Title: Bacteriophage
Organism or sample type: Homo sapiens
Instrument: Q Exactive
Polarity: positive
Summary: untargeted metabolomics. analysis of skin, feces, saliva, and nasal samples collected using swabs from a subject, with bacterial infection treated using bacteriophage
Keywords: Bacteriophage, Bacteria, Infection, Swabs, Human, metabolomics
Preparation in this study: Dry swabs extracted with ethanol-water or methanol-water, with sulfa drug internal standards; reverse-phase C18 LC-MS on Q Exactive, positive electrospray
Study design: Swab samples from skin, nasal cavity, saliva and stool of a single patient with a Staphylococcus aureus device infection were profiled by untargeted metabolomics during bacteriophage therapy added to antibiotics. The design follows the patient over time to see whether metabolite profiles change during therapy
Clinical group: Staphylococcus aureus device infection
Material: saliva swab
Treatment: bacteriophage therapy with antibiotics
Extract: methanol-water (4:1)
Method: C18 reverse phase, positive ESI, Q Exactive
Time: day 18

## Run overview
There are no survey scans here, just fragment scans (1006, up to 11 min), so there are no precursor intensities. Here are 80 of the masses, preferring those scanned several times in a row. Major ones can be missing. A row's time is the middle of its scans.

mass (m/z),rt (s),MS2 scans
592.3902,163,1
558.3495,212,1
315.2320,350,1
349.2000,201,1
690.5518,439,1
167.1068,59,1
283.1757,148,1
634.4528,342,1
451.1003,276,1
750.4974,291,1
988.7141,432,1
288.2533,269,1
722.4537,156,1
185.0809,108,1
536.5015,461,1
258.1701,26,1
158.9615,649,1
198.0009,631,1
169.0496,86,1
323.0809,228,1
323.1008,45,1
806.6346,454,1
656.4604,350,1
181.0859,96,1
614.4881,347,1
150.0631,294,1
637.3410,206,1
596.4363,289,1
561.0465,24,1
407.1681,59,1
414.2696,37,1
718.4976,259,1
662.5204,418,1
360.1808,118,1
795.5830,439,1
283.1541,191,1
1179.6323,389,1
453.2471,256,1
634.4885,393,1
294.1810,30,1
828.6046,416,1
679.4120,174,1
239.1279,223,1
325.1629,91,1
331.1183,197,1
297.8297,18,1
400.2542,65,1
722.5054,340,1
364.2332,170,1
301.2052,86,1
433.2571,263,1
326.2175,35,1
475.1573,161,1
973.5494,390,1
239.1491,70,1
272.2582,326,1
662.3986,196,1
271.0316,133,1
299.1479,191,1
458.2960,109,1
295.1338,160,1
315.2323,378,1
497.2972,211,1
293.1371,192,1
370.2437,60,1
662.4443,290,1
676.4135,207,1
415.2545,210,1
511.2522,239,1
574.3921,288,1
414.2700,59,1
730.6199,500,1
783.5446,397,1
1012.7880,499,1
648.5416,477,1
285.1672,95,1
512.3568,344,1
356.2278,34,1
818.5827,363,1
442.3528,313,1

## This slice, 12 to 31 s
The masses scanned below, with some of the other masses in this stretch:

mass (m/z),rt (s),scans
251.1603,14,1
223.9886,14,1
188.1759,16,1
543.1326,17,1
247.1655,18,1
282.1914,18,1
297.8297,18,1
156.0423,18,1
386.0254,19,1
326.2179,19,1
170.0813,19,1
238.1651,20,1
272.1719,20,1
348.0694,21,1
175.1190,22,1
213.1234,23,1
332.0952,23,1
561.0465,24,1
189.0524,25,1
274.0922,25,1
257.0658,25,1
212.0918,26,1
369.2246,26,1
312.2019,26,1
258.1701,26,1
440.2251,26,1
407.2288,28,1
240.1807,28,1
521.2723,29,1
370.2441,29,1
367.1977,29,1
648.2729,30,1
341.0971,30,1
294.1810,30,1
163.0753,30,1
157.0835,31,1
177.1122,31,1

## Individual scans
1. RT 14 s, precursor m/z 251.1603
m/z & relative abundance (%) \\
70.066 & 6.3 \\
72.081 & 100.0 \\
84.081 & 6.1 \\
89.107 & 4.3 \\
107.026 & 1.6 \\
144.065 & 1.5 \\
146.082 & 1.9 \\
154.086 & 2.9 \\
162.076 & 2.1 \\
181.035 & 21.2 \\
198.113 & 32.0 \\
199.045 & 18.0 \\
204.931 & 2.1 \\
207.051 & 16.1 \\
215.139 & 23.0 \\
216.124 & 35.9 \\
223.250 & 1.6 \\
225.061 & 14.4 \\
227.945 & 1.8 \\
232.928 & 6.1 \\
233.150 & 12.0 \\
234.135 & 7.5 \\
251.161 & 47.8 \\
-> Ion C10H23N2O5+, likely [M+H]+ of C10H22N2O5; structure open. Likely class: Organooxygen compounds.
Structure candidates for C10H22N2O5 [M+H]+, most likely first:
- 5% NCCCCNCC(=O)C(O)C(O)C(O)CO (in silico)
- 4% NCCCCNC1C(O)OC(CO)C(O)C1O (in silico)
- 4% NCCCCNCC1(O)OC(CO)C(O)C1O (in silico)
- 3% NCCCCNC(C=O)C(O)C(O)C(O)CO (in silico)
- 84% something else

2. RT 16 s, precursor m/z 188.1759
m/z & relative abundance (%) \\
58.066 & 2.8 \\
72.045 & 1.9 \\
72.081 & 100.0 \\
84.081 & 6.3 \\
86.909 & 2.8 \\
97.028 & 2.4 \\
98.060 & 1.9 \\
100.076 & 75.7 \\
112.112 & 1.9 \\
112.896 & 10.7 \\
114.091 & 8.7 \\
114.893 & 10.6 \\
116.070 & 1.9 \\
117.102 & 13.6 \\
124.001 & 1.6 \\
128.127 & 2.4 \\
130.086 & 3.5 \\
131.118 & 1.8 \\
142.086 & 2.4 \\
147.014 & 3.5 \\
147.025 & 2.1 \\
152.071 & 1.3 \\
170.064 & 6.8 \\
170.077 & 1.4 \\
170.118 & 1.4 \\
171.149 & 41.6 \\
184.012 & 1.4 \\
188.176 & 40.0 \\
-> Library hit: N1-Acetylspermidine; C9H21N3O; [M+H]+; CC(=O)NCCCNCCCCN. Belongs to Organic acids and derivatives > Carboximidic acids and derivatives.

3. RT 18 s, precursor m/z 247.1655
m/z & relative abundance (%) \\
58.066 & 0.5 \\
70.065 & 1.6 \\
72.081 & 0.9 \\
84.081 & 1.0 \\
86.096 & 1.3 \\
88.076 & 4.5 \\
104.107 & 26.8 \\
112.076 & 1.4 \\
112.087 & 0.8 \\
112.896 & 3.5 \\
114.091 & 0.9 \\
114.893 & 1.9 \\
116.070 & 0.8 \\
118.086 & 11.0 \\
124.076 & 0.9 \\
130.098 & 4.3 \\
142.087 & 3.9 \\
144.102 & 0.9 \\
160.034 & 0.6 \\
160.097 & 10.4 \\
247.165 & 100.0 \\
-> Tentative composition C11H23N2O4+.

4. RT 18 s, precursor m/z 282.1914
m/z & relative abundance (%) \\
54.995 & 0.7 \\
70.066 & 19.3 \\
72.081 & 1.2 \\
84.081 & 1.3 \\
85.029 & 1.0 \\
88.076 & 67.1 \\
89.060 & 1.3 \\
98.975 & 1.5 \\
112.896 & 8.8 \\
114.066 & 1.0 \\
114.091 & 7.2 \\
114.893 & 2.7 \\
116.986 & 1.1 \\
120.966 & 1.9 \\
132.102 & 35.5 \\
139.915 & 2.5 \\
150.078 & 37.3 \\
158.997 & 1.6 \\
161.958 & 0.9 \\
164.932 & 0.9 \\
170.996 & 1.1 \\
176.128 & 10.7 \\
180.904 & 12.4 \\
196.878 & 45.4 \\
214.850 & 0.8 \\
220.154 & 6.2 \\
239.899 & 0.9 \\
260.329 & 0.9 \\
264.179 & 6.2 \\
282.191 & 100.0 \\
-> Tentative composition C12H28NO6+.
Structure candidates for C12H27NO6 [M+H]+, most likely first:
- 7% NCCOCCOCCOCCOCCOCCO
- 3% 2-[2-[bis[2-(2-hydroxyethoxy)ethyl]amino]ethoxy]ethanol, OCCOCCN(CCOCCO)CCOCCO
- 90% something else

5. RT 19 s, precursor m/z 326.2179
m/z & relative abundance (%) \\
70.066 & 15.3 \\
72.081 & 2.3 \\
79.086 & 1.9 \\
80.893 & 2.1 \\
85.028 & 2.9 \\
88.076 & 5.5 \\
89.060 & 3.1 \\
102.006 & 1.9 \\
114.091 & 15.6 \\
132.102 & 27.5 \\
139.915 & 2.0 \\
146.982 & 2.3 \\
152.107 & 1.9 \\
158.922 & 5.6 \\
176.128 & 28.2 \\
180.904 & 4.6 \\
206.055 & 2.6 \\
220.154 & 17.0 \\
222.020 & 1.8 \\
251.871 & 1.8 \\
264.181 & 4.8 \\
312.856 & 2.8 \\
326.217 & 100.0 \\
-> Ion C14H32NO7+, likely [M+H]+ of C14H31NO7; structure open.
Structure candidates for C14H31NO7 [M+H]+, most likely first:
- 21% OCCOCCNCCOCCOCCOCCOCCO
- 13% 2-[bis[2-[2-(2-hydroxyethoxy)ethoxy]ethyl]amino]ethanol, OCCOCCOCCN(CCO)CCOCCOCCO
- 10% OCCOCCOCCN(CCOCCO)CCOCCO
- 9% OCCOCCOCCNCCOCCOCCOCCO
- 47% something else

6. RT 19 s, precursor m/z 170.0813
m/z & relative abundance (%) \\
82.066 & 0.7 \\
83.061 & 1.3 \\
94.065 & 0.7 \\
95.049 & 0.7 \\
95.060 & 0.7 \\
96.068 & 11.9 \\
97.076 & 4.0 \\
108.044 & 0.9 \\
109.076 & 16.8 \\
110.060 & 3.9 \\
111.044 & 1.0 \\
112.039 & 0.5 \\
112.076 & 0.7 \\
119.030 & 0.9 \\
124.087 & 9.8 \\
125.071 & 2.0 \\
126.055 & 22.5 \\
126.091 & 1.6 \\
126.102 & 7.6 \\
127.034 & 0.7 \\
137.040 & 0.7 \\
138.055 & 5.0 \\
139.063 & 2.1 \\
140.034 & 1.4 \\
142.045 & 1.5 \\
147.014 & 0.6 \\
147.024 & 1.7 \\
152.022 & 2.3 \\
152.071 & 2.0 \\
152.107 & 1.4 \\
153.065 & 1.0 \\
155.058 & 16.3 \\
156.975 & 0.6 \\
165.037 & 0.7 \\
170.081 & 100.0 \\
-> Losses from the precursor: CH4O to 138.055, C2H4O2 to 110.060. The ion is C8H12NO3+. A better scan would help confirm this.

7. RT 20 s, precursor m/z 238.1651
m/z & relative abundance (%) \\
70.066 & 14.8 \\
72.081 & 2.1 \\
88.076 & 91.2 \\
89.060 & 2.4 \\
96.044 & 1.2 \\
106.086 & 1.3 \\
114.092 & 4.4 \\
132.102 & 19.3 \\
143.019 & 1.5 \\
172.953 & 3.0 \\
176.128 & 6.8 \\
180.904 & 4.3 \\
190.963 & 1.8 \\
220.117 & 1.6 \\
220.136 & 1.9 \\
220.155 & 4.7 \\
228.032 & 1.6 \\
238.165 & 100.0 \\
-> The ion is C10H24NO5+.

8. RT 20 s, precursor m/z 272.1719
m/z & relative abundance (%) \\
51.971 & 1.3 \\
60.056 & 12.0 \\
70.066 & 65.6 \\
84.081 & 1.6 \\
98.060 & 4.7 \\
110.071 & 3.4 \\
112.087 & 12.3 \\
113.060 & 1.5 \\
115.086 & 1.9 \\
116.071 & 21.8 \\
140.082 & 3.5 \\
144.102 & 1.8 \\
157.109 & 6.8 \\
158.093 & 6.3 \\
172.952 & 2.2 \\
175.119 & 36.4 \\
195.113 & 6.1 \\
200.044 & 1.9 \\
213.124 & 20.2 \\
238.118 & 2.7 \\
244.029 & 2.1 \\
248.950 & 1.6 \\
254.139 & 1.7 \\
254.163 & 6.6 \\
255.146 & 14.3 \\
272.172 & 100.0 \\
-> Ion C11H22N5O3+, likely [M+H]+ of C11H21N5O3; structure open. Likely class: Carboxylic acids and derivatives.
Structure candidates for C11H21N5O3 [M+H]+, most likely first:
- 40% NC(N)=NCCCC(N)C(=O)N1CCCC1C(=O)O
- 7% Prolylarginine, N=C(N)NCCCC(NC(=O)C1CCCN1)C(=O)O
- 53% something else

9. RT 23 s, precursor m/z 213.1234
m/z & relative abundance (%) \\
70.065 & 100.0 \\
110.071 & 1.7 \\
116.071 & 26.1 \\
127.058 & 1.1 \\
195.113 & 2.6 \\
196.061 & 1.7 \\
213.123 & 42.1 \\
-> The ion is C10H17N2O3+. Likely class: Carboxylic acids and derivatives.

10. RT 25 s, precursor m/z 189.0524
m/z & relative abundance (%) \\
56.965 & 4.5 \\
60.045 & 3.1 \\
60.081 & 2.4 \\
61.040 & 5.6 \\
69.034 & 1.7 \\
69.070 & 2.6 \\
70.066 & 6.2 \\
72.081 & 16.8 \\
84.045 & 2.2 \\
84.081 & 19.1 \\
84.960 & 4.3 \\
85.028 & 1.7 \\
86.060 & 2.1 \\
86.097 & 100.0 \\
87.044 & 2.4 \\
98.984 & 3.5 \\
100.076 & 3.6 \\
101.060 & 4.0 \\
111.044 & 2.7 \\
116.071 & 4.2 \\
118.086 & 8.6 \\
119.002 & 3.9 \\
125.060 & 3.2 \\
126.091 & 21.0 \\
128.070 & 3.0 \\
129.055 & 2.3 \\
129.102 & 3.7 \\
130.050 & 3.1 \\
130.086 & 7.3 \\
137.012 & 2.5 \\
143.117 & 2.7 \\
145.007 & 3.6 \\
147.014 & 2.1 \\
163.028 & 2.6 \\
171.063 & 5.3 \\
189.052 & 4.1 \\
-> Small ions: 84.081 C5H10N+, 72.081 C4H10N+, 70.066 C4H8N+. Often a marker: 84.081 (lysine or pipecolate immonium); isomers are possible.

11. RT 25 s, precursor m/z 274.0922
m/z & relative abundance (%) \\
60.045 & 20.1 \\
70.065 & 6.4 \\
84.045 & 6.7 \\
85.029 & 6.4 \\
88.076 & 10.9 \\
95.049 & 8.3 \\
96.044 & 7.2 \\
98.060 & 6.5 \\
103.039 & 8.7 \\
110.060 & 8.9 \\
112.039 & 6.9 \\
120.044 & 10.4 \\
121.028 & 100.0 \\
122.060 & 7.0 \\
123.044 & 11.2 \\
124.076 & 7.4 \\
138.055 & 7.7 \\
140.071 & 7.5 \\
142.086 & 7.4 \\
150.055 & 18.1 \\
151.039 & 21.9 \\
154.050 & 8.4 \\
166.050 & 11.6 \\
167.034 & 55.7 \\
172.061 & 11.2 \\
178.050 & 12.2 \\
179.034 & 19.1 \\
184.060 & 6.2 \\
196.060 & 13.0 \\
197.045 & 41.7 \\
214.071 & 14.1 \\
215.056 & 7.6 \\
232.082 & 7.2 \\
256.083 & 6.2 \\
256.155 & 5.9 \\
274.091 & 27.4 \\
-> Ion C11H16NO7+, likely [M+H-2H2O]+ of C11H19NO9; structure open. Likely class: Organooxygen compounds.

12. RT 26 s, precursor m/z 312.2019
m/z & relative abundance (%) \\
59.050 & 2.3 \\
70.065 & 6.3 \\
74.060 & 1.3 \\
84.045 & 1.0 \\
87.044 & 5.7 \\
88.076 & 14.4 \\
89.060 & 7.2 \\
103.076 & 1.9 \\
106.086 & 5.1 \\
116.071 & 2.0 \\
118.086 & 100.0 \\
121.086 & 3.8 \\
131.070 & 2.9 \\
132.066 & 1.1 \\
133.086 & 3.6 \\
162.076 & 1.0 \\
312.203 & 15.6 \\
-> Ion C13H30NO7+, likely [M+H]+ of C13H29NO7; structure open.
Structure candidates for C13H29NO7 [M+H]+, most likely first:
- 39% COC(N)COCCOCCOCCOCCOCCO
- 12% COCC(N)OCCOCCOCCOCCOCCO
- 49% something else

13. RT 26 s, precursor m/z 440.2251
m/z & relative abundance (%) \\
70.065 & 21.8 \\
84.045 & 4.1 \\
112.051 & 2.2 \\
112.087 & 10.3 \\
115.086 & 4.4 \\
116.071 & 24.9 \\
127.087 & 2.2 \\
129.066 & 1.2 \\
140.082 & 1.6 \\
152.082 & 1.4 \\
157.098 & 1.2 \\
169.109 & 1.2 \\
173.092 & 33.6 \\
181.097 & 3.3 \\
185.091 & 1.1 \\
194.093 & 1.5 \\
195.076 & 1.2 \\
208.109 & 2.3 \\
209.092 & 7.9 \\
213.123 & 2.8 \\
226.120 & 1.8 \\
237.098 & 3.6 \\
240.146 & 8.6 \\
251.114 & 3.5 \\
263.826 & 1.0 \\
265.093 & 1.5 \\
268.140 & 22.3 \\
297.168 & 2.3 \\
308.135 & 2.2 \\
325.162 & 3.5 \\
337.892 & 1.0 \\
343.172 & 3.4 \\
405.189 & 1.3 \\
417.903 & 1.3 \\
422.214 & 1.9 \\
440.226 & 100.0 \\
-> Ion C18H30N7O6+, likely [M+H]+ of C18H29N7O6; structure open. Likely class: Polypeptides.
Structure candidates for C18H29N7O6 [M+H]+, most likely first:
- 21% N=C(N)NCCCC(NC(=O)C1CCC(=O)N1)C(=O)NCC(=O)N1CCCC1C(=O)O (in silico)
- 79% something else

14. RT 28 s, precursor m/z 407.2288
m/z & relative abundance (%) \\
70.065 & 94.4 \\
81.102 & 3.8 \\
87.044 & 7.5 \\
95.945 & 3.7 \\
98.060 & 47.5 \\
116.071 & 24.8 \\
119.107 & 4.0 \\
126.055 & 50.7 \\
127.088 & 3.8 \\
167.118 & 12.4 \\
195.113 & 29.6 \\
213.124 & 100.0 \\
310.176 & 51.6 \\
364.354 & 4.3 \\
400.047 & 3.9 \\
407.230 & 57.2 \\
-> Ion C20H31N4O5+, likely [M+H]+ of C20H30N4O5; structure open.
Structure candidates for C20H30N4O5 [M+H]+, most likely first:
- 22% O=C(O)C1CCCN1C(=O)C1CCCN1C(=O)C1CCCN1C(=O)C1CCCN1 (in silico)
- 4% O=C(OC(=O)C1CCCN1C(=O)C1CCCN1)C1CCCN1C(=O)C1CCCN1
- 74% something else

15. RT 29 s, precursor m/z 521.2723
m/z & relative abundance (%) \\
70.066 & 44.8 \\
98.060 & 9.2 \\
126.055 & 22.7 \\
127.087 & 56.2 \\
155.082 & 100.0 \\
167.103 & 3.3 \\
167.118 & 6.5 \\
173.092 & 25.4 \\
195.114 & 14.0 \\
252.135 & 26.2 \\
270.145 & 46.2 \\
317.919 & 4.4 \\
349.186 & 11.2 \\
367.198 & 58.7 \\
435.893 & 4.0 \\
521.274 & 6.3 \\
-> Ion C24H37N6O7+, likely [M+H]+ of C24H36N6O7; structure open. Likely class: Polypeptides.
Structure candidates for C24H36N6O7 [M+H]+, most likely first:
- 19% NCC(=O)N1CCCC1C(=O)N1CCCC1C(=O)N1CCCC1C(=O)N1CCCC1C(=O)NCC(=O)O (in silico)
- 11% O=C(NCC(=O)N1CCCC1C(=O)N1CCCC1C(=O)NCC(=O)N1CCCC1C(=O)O)C1CCCN1
- 70% something else

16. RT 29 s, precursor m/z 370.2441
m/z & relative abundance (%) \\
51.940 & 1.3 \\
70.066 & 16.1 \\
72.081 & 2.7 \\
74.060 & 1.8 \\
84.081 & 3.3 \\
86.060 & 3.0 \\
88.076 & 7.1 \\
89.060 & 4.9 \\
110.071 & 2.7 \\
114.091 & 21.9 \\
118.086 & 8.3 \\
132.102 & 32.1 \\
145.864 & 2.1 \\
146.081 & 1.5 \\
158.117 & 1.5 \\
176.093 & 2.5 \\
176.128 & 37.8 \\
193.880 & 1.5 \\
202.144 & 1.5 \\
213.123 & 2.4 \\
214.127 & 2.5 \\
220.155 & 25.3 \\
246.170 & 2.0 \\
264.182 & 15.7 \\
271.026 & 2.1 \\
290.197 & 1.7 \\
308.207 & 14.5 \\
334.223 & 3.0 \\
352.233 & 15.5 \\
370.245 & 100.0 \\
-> The ion is C16H36NO8+.

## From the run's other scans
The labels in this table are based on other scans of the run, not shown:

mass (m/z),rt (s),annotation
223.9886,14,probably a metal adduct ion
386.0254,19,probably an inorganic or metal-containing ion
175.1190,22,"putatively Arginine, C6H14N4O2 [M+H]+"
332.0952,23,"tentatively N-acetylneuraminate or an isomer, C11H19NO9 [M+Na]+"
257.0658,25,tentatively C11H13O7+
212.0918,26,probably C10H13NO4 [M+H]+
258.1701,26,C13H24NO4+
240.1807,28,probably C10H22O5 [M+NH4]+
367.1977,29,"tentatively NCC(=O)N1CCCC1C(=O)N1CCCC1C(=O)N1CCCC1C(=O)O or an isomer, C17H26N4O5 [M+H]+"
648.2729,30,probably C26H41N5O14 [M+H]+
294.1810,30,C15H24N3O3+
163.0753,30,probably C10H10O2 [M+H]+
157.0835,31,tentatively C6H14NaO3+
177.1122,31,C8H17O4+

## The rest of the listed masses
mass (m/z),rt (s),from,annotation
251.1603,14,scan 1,probably C10H22N2O5 [M+H]+
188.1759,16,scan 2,"putatively N1-Acetylspermidine, C9H21N3O [M+H]+"
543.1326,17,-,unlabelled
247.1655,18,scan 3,tentatively C11H23N2O4+
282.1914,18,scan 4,"tentatively C12H28NO6+, in a PEG-type series, so probably a contaminant"
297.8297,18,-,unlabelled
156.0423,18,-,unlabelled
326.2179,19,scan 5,"probably C14H31NO7 [M+H]+, in a PEG-type series, so probably a contaminant"
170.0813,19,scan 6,probably C8H12NO3+
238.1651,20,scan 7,"C10H24NO5+, in a PEG-type series, so probably a contaminant"
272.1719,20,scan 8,probably C11H21N5O3 [M+H]+
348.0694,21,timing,probably [M+K]+ of the molecule that gives 332.0952 (tentatively N-acetylneuraminate or an isomer)
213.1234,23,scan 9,C10H17N2O3+
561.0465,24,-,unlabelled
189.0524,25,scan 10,unlabelled
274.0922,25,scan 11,probably C11H19NO9 [M+H-2H2O]+
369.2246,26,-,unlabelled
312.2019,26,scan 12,probably C13H29NO7 [M+H]+
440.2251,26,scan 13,probably C18H29N7O6 [M+H]+
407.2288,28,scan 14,probably C20H30N4O5 [M+H]+
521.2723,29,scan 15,probably C24H36N6O7 [M+H]+
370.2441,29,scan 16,"C16H36NO8+, in a PEG-type series, so probably a contaminant"
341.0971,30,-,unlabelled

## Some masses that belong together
- At 23 s, 2 masses probably come from one molecule, tentatively N-acetylneuraminate or an isomer (C11H19NO9): 332.0952 [M+Na]+ and 348.0694 [M+K]+.